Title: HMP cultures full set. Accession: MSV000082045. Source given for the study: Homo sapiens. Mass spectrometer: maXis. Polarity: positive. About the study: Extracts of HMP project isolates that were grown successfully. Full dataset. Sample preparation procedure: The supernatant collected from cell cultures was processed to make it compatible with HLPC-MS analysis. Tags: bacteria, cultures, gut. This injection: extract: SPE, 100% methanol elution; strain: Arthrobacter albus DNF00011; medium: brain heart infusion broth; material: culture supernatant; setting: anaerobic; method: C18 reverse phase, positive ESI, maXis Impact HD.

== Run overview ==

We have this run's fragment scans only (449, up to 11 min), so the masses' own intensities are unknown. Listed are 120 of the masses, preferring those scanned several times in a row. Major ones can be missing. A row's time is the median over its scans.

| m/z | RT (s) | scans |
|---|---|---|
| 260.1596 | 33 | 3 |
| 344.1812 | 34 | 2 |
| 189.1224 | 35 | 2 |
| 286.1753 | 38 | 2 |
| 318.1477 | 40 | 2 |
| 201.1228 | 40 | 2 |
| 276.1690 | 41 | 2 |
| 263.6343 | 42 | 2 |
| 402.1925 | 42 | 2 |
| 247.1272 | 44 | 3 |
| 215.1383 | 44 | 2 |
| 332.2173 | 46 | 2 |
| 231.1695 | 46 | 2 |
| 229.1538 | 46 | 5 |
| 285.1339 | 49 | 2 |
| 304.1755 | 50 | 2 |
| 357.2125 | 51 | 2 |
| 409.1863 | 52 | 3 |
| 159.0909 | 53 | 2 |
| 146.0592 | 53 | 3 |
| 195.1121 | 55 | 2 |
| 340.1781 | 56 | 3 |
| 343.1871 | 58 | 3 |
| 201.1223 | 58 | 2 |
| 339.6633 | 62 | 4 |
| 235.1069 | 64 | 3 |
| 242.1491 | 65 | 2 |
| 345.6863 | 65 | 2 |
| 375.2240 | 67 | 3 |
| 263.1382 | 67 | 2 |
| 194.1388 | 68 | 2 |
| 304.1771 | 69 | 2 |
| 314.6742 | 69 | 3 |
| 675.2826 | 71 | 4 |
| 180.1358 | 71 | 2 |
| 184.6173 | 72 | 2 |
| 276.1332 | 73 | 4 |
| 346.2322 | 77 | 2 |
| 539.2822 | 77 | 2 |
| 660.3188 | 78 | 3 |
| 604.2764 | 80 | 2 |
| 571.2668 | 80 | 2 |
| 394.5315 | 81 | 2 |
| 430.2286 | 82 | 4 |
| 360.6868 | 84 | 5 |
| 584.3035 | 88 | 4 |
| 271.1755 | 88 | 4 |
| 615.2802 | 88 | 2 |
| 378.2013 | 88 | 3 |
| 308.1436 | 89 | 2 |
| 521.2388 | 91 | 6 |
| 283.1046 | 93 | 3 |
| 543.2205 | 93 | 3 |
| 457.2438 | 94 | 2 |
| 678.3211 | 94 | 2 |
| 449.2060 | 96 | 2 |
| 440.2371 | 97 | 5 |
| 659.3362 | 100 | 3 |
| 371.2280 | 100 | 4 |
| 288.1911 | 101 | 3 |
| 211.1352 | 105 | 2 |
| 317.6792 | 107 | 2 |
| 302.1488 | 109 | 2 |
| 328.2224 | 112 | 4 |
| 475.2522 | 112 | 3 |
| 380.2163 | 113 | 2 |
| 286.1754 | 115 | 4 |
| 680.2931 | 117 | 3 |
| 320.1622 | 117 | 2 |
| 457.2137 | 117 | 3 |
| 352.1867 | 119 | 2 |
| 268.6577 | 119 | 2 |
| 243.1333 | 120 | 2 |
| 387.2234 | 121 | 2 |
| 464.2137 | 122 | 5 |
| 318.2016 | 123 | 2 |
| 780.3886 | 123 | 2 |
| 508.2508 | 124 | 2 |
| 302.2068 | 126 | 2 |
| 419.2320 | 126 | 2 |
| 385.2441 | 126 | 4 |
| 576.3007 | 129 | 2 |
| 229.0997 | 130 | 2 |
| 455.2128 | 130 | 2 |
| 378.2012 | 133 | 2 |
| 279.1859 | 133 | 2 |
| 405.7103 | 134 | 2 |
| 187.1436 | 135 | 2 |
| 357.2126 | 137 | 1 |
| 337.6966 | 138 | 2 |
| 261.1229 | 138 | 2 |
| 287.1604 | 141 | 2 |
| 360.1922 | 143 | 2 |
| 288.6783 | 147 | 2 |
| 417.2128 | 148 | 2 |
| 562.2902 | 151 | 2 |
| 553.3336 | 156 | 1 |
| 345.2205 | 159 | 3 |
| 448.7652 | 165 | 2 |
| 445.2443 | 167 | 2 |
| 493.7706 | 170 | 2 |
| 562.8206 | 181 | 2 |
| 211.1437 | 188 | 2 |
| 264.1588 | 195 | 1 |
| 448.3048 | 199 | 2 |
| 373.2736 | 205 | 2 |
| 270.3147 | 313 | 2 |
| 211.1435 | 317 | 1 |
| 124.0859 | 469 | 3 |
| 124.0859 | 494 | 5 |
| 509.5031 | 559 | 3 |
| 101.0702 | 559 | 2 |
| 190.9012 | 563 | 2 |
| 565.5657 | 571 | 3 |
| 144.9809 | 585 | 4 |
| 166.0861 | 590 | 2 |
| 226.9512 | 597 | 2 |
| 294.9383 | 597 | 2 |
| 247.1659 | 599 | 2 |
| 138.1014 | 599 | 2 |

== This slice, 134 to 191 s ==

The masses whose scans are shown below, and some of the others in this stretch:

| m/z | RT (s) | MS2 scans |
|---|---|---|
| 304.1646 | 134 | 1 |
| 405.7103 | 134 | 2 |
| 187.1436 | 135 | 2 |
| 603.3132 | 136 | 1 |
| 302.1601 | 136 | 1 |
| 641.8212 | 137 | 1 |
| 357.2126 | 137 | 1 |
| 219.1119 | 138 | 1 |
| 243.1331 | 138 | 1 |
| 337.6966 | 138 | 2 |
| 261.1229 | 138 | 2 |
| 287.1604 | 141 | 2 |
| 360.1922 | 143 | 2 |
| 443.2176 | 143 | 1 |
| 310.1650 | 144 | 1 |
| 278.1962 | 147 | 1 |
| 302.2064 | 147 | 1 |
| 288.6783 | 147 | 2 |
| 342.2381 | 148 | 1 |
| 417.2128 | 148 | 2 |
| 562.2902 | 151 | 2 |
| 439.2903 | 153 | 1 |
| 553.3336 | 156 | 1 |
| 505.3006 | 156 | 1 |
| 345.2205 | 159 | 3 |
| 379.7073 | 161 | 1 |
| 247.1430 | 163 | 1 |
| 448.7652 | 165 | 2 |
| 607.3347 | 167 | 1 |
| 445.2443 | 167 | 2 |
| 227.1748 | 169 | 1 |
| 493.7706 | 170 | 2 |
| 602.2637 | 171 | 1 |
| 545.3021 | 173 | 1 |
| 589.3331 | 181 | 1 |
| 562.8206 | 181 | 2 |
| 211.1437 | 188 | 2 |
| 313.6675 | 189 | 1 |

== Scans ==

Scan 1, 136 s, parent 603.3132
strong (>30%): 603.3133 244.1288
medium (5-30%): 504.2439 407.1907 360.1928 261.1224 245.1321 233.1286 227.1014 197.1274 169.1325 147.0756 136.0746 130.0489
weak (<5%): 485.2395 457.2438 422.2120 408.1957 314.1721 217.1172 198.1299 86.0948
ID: [M+H]+ of C29H42N6O8; probably CC(C)C(N)C(=O)N1CCCC1C(=O)NC(Cc1ccc(O)cc1)C(=O)N1CCCC1C(=O)NC(CCC(N)=O)C(=O)O or a near isomer. (p = 0.76) Class: Polypeptides.

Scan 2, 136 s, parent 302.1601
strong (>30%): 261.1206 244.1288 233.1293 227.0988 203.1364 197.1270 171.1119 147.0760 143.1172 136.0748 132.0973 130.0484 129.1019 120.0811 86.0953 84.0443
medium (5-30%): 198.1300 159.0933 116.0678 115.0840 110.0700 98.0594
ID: By mass alone: 86.0953 C5H12N+, 84.0443 C4H6NO+. Often a marker: 86.0953 (leucine or isoleucine immonium), 84.0443 (glutamate or glutamine fragment); isomers are possible. No formula scored well. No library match.

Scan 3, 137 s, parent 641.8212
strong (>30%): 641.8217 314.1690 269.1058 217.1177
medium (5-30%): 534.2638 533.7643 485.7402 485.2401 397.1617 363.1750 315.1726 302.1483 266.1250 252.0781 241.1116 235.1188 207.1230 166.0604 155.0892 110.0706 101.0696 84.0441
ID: By mass alone: 101.0696 C4H9N2O+, 84.0441 C4H6NO+. No formula scored well. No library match.

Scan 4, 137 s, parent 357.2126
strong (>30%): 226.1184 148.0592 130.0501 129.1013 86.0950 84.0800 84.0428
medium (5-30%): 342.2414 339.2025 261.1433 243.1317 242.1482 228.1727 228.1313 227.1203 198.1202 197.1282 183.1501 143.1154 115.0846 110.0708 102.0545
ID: Losses from the precursor: H2O to 339.2025. Likely formula C16H28N4O5 ([M+H]+, ion C16H29N4O5+). (p = 0.84)

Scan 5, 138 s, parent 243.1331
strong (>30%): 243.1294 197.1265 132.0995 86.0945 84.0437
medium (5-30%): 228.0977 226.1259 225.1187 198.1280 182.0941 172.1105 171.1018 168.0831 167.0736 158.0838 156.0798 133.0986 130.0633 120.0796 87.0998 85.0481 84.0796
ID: Losses from the precursor: CH2O2 to 197.1265. Likely formula C11H18N2O4 ([M+H]+, ion C11H19N2O4+). (p = 0.86). Class: Carboxylic acids and derivatives.
Ranked candidates for C11H18N2O4 [M+H]+:
  Pyroglutamylleucine, CC(C)CC(NC(=O)C1CCC(=O)N1)C(=O)O: 0.31
  PyroglutamylIsoleucine, CCC(C)C(NC(=O)C1CCC(=O)N1)C(=O)O: 0.07
  2-[(5-oxopyrrolidine-2-carbonyl)amino]hexanoic acid, CCCCC(NC(=O)C1CCC(=O)N1)C(=O)O: 0.04
  other: 0.58

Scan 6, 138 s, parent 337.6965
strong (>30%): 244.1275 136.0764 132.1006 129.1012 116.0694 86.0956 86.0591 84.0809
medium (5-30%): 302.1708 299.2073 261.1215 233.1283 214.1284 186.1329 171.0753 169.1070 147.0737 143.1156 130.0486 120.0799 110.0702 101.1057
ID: By mass alone: 136.0764 C8H10NO+, 116.0694 C5H10NO2+, 86.0956 C5H12N+, 86.0591 C4H8NO+, 84.0809 C5H10N+. Often a marker: 136.0764 (tyrosine immonium), 86.0956 (leucine or isoleucine immonium), 84.0809 (lysine or pipecolate immonium); isomers are possible. No formula scored well. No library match.

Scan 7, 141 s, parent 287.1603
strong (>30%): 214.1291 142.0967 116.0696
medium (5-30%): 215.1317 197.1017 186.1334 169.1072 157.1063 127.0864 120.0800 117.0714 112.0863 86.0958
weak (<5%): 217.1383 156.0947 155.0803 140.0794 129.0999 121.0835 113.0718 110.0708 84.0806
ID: Ion formula probably C13H23N2O5+. The call may need more than this one scan. (p = 0.57)

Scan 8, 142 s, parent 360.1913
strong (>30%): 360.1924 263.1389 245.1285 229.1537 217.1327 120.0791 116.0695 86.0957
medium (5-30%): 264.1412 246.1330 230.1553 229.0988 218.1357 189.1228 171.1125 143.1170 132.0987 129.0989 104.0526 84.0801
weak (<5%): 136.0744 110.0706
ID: [M+H]+ of C19H25N3O4; probably Pro-Phe-Pro, O=C(NC(Cc1ccccc1)C(=O)N1CCCC1C(=O)O)C1CCCN1 or a near isomer. (p = 0.72) Class: Polypeptides.

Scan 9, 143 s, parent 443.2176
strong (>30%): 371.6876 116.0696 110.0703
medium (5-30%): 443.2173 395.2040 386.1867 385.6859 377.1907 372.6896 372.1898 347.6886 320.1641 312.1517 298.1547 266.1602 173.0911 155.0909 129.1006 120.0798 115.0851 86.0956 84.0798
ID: By mass alone: 116.0696 C5H10NO2+, 115.0851 C5H11N2O+, 86.0956 C5H12N+, 84.0798 C5H10N+. No formula scored well. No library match.

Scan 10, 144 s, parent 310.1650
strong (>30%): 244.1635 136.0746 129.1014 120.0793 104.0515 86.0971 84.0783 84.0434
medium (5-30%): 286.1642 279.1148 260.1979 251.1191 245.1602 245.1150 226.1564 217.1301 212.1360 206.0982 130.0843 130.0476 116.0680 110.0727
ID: By mass alone: 86.0971 C5H12N+. Often a marker: 86.0971 (leucine or isoleucine immonium); isomers are possible. No formula scored well. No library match.

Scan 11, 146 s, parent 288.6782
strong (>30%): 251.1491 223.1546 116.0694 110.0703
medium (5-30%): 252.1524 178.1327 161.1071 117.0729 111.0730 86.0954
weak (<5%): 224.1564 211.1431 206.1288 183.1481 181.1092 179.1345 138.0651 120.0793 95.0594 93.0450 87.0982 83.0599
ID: By mass alone: 86.0954 C5H12N+. Often a marker: 86.0954 (leucine or isoleucine immonium); isomers are possible. No formula scored well. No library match.

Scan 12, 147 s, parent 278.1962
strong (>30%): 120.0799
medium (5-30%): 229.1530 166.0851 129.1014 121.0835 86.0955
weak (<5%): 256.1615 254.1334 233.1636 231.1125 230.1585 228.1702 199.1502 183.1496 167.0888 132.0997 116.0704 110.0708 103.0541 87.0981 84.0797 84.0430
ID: Ion formula probably C13H28NO5+. The call may need more than this one scan. (p = 0.51)

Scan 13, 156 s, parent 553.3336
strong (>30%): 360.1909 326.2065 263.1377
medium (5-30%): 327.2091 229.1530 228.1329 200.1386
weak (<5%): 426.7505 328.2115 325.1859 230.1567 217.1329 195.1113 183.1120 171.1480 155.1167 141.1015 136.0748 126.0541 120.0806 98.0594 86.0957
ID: [M+H]+ of C26H44N6O7; a weak lead is CCC(C)C(NC(=O)C(N)CC(N)=O)C(=O)N1CCCC1C(=O)N1CCCC1C(=O)NC(CC(C)C)C(=O)O or something close to it. (p = 0.52). Class: Polypeptides.
Ranked candidates for C26H44N6O7 [M+H]+:
  CCC(C)C(NC(=O)C(N)CC(N)=O)C(=O)N1CCCC1C(=O)N1CCCC1C(=O)NC(CC(C)C)C(=O)O: 0.36
  CCC(C)C(NC(=O)C1CCCN1C(=O)C1CCCN1C(=O)C(NC(=O)C(N)CC(N)=O)C(C)CC)C(=O)O (in silico): 0.05
  CC(C)CC(NC(=O)C1CCCN1C(=O)C1CCCN1C(=O)C(NC(=O)C(N)CCC(N)=O)C(C)C)C(=O)O (in silico): 0.03
  other: 0.56

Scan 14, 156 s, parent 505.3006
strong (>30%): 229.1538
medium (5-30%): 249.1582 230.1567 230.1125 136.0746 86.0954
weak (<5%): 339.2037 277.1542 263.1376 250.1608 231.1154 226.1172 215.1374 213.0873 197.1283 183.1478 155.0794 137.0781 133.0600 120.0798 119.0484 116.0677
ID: Assigned ions: 263.1376 C14H19N2O3+, 249.1582 C14H21N2O2+, 230.1125 C9H16N3O4+, 229.1538 C11H21N2O3+, 136.0746 C8H10NO+, 86.0954 C5H12N+. [M+H]+ of C26H40N4O6; a weak lead is CCC(C)C(NC(=O)C1CCCN1C(=O)C(NC(=O)C(N)Cc1ccc(O)cc1)C(C)CC)C(=O)O or something close to it. (p = 0.53).
Ranked candidates for C26H40N4O6 [M+H]+:
  CCC(C)C(NC(=O)C1CCCN1C(=O)C(NC(=O)C(N)Cc1ccc(O)cc1)C(C)CC)C(=O)O: 0.38
  CCC(C)C(NC(=O)C1CCCN1C(=O)C(CC(C)C)NC(=O)C(N)Cc1ccc(O)cc1)C(=O)O (in silico): 0.03
  CCC(C)C(NC(=O)C(N)Cc1ccc(O)cc1)C(=O)N1CCCC1C(=O)NC(CC(C)C)C(=O)O (in silico): 0.03
  other: 0.56

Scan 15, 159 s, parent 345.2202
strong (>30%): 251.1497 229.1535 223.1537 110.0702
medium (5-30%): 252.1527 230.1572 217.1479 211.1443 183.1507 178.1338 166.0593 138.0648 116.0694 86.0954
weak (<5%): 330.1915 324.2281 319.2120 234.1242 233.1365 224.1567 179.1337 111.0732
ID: By mass alone: 116.0694 C5H10NO2+, 86.0954 C5H12N+. Often a marker: 86.0954 (leucine or isoleucine immonium); isomers are possible. No formula scored well. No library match.

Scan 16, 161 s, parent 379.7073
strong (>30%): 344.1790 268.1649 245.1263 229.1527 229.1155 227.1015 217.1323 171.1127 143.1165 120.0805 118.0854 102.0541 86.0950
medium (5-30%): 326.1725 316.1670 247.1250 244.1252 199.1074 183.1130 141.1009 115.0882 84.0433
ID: By mass alone: 118.0854 C5H12NO2+, 102.0541 C4H8NO2+, 86.0950 C5H12N+. Often a marker: 86.0950 (leucine or isoleucine immonium); isomers are possible. No formula scored well. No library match.

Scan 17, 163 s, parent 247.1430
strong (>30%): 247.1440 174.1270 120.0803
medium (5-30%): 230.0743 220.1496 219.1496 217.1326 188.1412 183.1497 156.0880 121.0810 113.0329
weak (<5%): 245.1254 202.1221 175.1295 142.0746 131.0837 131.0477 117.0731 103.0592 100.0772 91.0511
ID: Losses from the precursor: CH2O to 217.1326. Ion formula probably C14H19N2O2+. (p = 0.86) Class: Carboxylic acids and derivatives.

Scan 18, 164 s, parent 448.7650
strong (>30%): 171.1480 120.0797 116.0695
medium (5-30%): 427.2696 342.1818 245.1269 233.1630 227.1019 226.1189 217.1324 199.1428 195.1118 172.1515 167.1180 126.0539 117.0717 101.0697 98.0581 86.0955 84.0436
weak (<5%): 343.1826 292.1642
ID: By mass alone: 167.1180 C9H15N2O+, 116.0695 C5H10NO2+, 101.0697 C4H9N2O+, 86.0955 C5H12N+. Often a marker: 86.0955 (leucine or isoleucine immonium); isomers are possible. No formula scored well. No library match.

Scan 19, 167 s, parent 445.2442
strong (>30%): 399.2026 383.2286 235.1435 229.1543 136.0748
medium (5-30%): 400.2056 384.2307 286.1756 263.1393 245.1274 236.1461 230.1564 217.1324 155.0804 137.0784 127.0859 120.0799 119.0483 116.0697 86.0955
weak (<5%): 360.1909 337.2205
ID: Losses from the precursor: C2H6O to 399.2026. By mass alone: 116.0697 C5H10NO2+, 86.0955 C5H12N+. Tentative formulas, best first: C23H33N4O5+, score 0.09. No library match.

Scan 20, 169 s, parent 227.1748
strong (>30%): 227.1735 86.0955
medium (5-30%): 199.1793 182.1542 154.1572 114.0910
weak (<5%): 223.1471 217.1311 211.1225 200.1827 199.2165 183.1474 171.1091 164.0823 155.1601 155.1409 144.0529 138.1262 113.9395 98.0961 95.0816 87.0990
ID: Losses from the precursor: CO to 199.1793, CH3NO to 182.1542. [M+H]+ of C12H22N2O2; a weak lead is Cyclo(L-leucyl-leucyl), CC(C)CC1NC(=O)C(CC(C)C)NC1=O or something close to it. (p = 0.50) Class: Carboxylic acids and derivatives.

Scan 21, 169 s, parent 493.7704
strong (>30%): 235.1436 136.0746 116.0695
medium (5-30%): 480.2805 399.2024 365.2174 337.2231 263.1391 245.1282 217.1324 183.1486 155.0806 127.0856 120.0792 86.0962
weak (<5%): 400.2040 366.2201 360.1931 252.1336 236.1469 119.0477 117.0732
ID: By mass alone: 116.0695 C5H10NO2+, 86.0962 C5H12N+. No formula scored well. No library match.

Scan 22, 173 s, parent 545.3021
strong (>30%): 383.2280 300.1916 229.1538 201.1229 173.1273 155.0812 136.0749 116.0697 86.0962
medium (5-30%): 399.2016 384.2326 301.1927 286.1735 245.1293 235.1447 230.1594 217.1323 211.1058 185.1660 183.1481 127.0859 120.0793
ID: By mass alone: 116.0697 C5H10NO2+, 86.0962 C5H12N+. Often a marker: 86.0962 (leucine or isoleucine immonium); isomers are possible. No formula scored well. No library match.

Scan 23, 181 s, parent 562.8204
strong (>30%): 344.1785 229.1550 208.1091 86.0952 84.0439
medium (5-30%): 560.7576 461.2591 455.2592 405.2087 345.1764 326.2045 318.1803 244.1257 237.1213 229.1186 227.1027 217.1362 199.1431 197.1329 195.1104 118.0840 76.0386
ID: By mass alone: 86.0952 C5H12N+, 84.0439 C4H6NO+, 76.0386 C2H6NO2+. Often a marker: 86.0952 (leucine or isoleucine immonium), 84.0439 (glutamate or glutamine fragment); isomers are possible. No formula scored well. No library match.

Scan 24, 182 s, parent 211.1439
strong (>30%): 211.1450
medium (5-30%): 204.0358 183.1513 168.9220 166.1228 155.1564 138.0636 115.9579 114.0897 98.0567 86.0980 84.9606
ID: Losses from the precursor: CH3NO to 166.1228. Ion formula C11H19N2O2+; adduct and structure open.

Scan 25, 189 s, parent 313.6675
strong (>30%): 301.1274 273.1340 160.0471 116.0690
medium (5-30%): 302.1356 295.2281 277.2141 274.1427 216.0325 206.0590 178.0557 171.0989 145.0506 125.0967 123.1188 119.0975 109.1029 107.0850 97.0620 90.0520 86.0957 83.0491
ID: By mass alone: 107.0850 C8H11+, 86.0957 C5H12N+. Often a marker: 86.0957 (leucine or isoleucine immonium); isomers are possible. No formula scored well. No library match.

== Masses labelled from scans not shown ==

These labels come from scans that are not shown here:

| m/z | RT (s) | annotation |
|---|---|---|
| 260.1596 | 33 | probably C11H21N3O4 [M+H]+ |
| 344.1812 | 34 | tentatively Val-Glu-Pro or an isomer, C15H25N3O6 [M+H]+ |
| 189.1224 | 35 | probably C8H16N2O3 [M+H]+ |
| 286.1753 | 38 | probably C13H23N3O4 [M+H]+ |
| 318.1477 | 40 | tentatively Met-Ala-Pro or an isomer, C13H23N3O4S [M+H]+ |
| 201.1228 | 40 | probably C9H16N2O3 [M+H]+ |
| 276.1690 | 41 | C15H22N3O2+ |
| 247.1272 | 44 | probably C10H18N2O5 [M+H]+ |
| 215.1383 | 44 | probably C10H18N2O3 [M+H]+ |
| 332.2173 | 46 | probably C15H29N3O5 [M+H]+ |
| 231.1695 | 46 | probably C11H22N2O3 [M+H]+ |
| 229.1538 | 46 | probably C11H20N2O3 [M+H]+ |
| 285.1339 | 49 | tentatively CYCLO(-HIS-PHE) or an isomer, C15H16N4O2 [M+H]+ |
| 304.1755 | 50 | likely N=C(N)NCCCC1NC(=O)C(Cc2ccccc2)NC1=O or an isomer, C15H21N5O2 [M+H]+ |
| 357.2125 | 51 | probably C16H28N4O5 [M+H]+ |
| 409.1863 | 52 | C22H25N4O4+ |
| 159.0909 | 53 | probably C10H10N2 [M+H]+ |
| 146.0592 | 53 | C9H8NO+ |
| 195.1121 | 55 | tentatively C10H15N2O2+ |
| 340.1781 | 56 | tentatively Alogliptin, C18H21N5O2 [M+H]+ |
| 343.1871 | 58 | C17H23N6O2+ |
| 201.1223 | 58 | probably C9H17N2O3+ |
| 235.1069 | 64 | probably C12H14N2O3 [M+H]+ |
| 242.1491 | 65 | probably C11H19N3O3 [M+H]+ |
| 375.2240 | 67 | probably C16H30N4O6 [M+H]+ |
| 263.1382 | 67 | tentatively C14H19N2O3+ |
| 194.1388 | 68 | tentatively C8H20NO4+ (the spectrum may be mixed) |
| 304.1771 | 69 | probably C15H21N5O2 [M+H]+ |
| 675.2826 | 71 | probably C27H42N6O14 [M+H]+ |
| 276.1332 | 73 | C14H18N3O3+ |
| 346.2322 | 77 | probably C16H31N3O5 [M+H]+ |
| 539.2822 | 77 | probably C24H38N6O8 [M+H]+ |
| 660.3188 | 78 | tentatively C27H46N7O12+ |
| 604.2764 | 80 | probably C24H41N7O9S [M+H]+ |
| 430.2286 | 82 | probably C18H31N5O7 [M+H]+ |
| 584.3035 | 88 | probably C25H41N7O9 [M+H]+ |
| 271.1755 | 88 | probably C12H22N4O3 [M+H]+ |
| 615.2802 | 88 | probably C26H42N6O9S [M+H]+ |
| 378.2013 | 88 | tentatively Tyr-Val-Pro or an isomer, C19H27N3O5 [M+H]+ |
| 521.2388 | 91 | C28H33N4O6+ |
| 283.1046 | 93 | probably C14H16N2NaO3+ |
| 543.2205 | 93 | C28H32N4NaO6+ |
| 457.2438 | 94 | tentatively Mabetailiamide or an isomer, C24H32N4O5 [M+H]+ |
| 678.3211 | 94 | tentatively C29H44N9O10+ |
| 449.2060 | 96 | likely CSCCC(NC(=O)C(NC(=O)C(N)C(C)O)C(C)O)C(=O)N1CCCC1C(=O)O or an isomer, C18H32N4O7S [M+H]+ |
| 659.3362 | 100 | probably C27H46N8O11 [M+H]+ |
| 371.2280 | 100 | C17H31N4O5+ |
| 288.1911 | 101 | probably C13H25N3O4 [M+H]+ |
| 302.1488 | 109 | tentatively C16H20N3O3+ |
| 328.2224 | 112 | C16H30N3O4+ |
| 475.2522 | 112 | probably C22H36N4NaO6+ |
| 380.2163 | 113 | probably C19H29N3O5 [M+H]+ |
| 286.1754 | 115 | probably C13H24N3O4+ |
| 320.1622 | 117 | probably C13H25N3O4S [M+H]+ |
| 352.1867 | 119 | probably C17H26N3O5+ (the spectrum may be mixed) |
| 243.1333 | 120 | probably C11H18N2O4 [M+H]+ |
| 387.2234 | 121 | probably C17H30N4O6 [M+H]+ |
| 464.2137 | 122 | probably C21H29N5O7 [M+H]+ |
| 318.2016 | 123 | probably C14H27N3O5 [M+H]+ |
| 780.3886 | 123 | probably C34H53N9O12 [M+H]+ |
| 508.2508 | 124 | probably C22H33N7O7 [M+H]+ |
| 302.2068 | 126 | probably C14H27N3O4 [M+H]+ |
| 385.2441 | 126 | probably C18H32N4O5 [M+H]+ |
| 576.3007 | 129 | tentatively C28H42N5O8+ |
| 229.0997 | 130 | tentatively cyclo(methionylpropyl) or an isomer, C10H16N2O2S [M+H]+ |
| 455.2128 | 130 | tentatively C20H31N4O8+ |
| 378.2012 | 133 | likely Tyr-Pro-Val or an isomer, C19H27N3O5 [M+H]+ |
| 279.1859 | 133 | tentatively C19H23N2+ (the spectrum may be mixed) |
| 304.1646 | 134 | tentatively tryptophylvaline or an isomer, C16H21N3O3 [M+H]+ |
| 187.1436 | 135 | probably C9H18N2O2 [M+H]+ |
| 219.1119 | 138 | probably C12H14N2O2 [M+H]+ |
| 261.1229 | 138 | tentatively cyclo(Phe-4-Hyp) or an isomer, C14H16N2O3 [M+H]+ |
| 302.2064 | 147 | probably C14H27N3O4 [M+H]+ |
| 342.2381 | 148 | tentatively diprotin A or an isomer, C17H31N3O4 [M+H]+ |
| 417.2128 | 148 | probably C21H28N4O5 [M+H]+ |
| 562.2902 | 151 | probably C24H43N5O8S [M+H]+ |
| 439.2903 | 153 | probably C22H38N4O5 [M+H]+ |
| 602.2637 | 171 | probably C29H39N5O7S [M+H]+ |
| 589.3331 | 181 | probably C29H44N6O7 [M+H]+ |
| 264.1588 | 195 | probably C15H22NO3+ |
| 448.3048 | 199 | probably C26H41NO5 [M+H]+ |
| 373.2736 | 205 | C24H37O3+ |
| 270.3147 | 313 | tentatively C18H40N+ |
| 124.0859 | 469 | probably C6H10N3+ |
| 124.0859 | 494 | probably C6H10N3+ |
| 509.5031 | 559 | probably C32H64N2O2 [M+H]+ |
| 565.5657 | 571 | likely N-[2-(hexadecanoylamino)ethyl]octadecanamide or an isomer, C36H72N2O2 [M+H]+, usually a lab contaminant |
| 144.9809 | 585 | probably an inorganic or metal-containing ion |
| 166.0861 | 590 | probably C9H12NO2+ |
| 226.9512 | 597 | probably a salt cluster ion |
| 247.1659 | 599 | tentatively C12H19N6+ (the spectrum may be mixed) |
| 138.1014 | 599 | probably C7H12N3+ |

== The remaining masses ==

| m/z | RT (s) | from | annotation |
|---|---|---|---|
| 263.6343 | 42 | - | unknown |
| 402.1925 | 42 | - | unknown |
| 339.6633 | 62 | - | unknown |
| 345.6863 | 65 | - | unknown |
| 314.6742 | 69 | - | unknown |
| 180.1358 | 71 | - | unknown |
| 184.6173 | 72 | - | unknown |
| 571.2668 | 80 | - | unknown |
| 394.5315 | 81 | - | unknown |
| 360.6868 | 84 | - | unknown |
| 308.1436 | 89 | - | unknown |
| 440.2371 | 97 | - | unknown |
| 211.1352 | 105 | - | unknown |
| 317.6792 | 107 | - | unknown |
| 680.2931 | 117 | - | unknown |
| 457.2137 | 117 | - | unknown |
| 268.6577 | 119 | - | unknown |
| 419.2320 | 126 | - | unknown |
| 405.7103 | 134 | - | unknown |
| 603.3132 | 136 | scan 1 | likely CC(C)C(N)C(=O)N1CCCC1C(=O)NC(Cc1ccc(O)cc1)C(=O)N1CCCC1C(=O)NC(CCC(N)=O)C(=O)O or an isomer, C29H42N6O8 [M+H]+ |
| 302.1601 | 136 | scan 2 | unknown |
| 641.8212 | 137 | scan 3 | unknown |
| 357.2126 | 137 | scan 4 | probably C16H28N4O5 [M+H]+ |
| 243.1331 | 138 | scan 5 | probably C11H18N2O4 [M+H]+ |
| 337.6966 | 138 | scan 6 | unknown |
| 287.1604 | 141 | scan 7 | tentatively C13H23N2O5+ |
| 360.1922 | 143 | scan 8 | likely Pro-Phe-Pro or an isomer, C19H25N3O4 [M+H]+ |
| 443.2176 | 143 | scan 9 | unknown |
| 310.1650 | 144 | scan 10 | unknown |
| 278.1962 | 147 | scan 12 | tentatively C13H28NO5+ |
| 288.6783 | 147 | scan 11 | unknown |
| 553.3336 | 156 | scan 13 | tentatively CCC(C)C(NC(=O)C(N)CC(N)=O)C(=O)N1CCCC1C(=O)N1CCCC1C(=O)NC(CC(C)C)C(=O)O or an isomer, C26H44N6O7 [M+H]+ |
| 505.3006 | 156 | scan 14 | tentatively CCC(C)C(NC(=O)C1CCCN1C(=O)C(NC(=O)C(N)Cc1ccc(O)cc1)C(C)CC)C(=O)O or an isomer, C26H40N4O6 [M+H]+ |
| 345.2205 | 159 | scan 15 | unknown |
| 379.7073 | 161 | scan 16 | unknown |
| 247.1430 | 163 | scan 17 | tentatively C14H19N2O2+ |
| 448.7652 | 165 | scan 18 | unknown |
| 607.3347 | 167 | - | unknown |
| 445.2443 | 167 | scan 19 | unknown |
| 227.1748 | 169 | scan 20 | tentatively Cyclo(L-leucyl-leucyl) or an isomer, C12H22N2O2 [M+H]+ |
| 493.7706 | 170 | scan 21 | unknown |
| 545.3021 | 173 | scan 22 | unknown |
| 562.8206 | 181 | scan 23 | unknown |
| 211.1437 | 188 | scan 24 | probably C11H19N2O2+ |
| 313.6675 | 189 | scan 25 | unknown |
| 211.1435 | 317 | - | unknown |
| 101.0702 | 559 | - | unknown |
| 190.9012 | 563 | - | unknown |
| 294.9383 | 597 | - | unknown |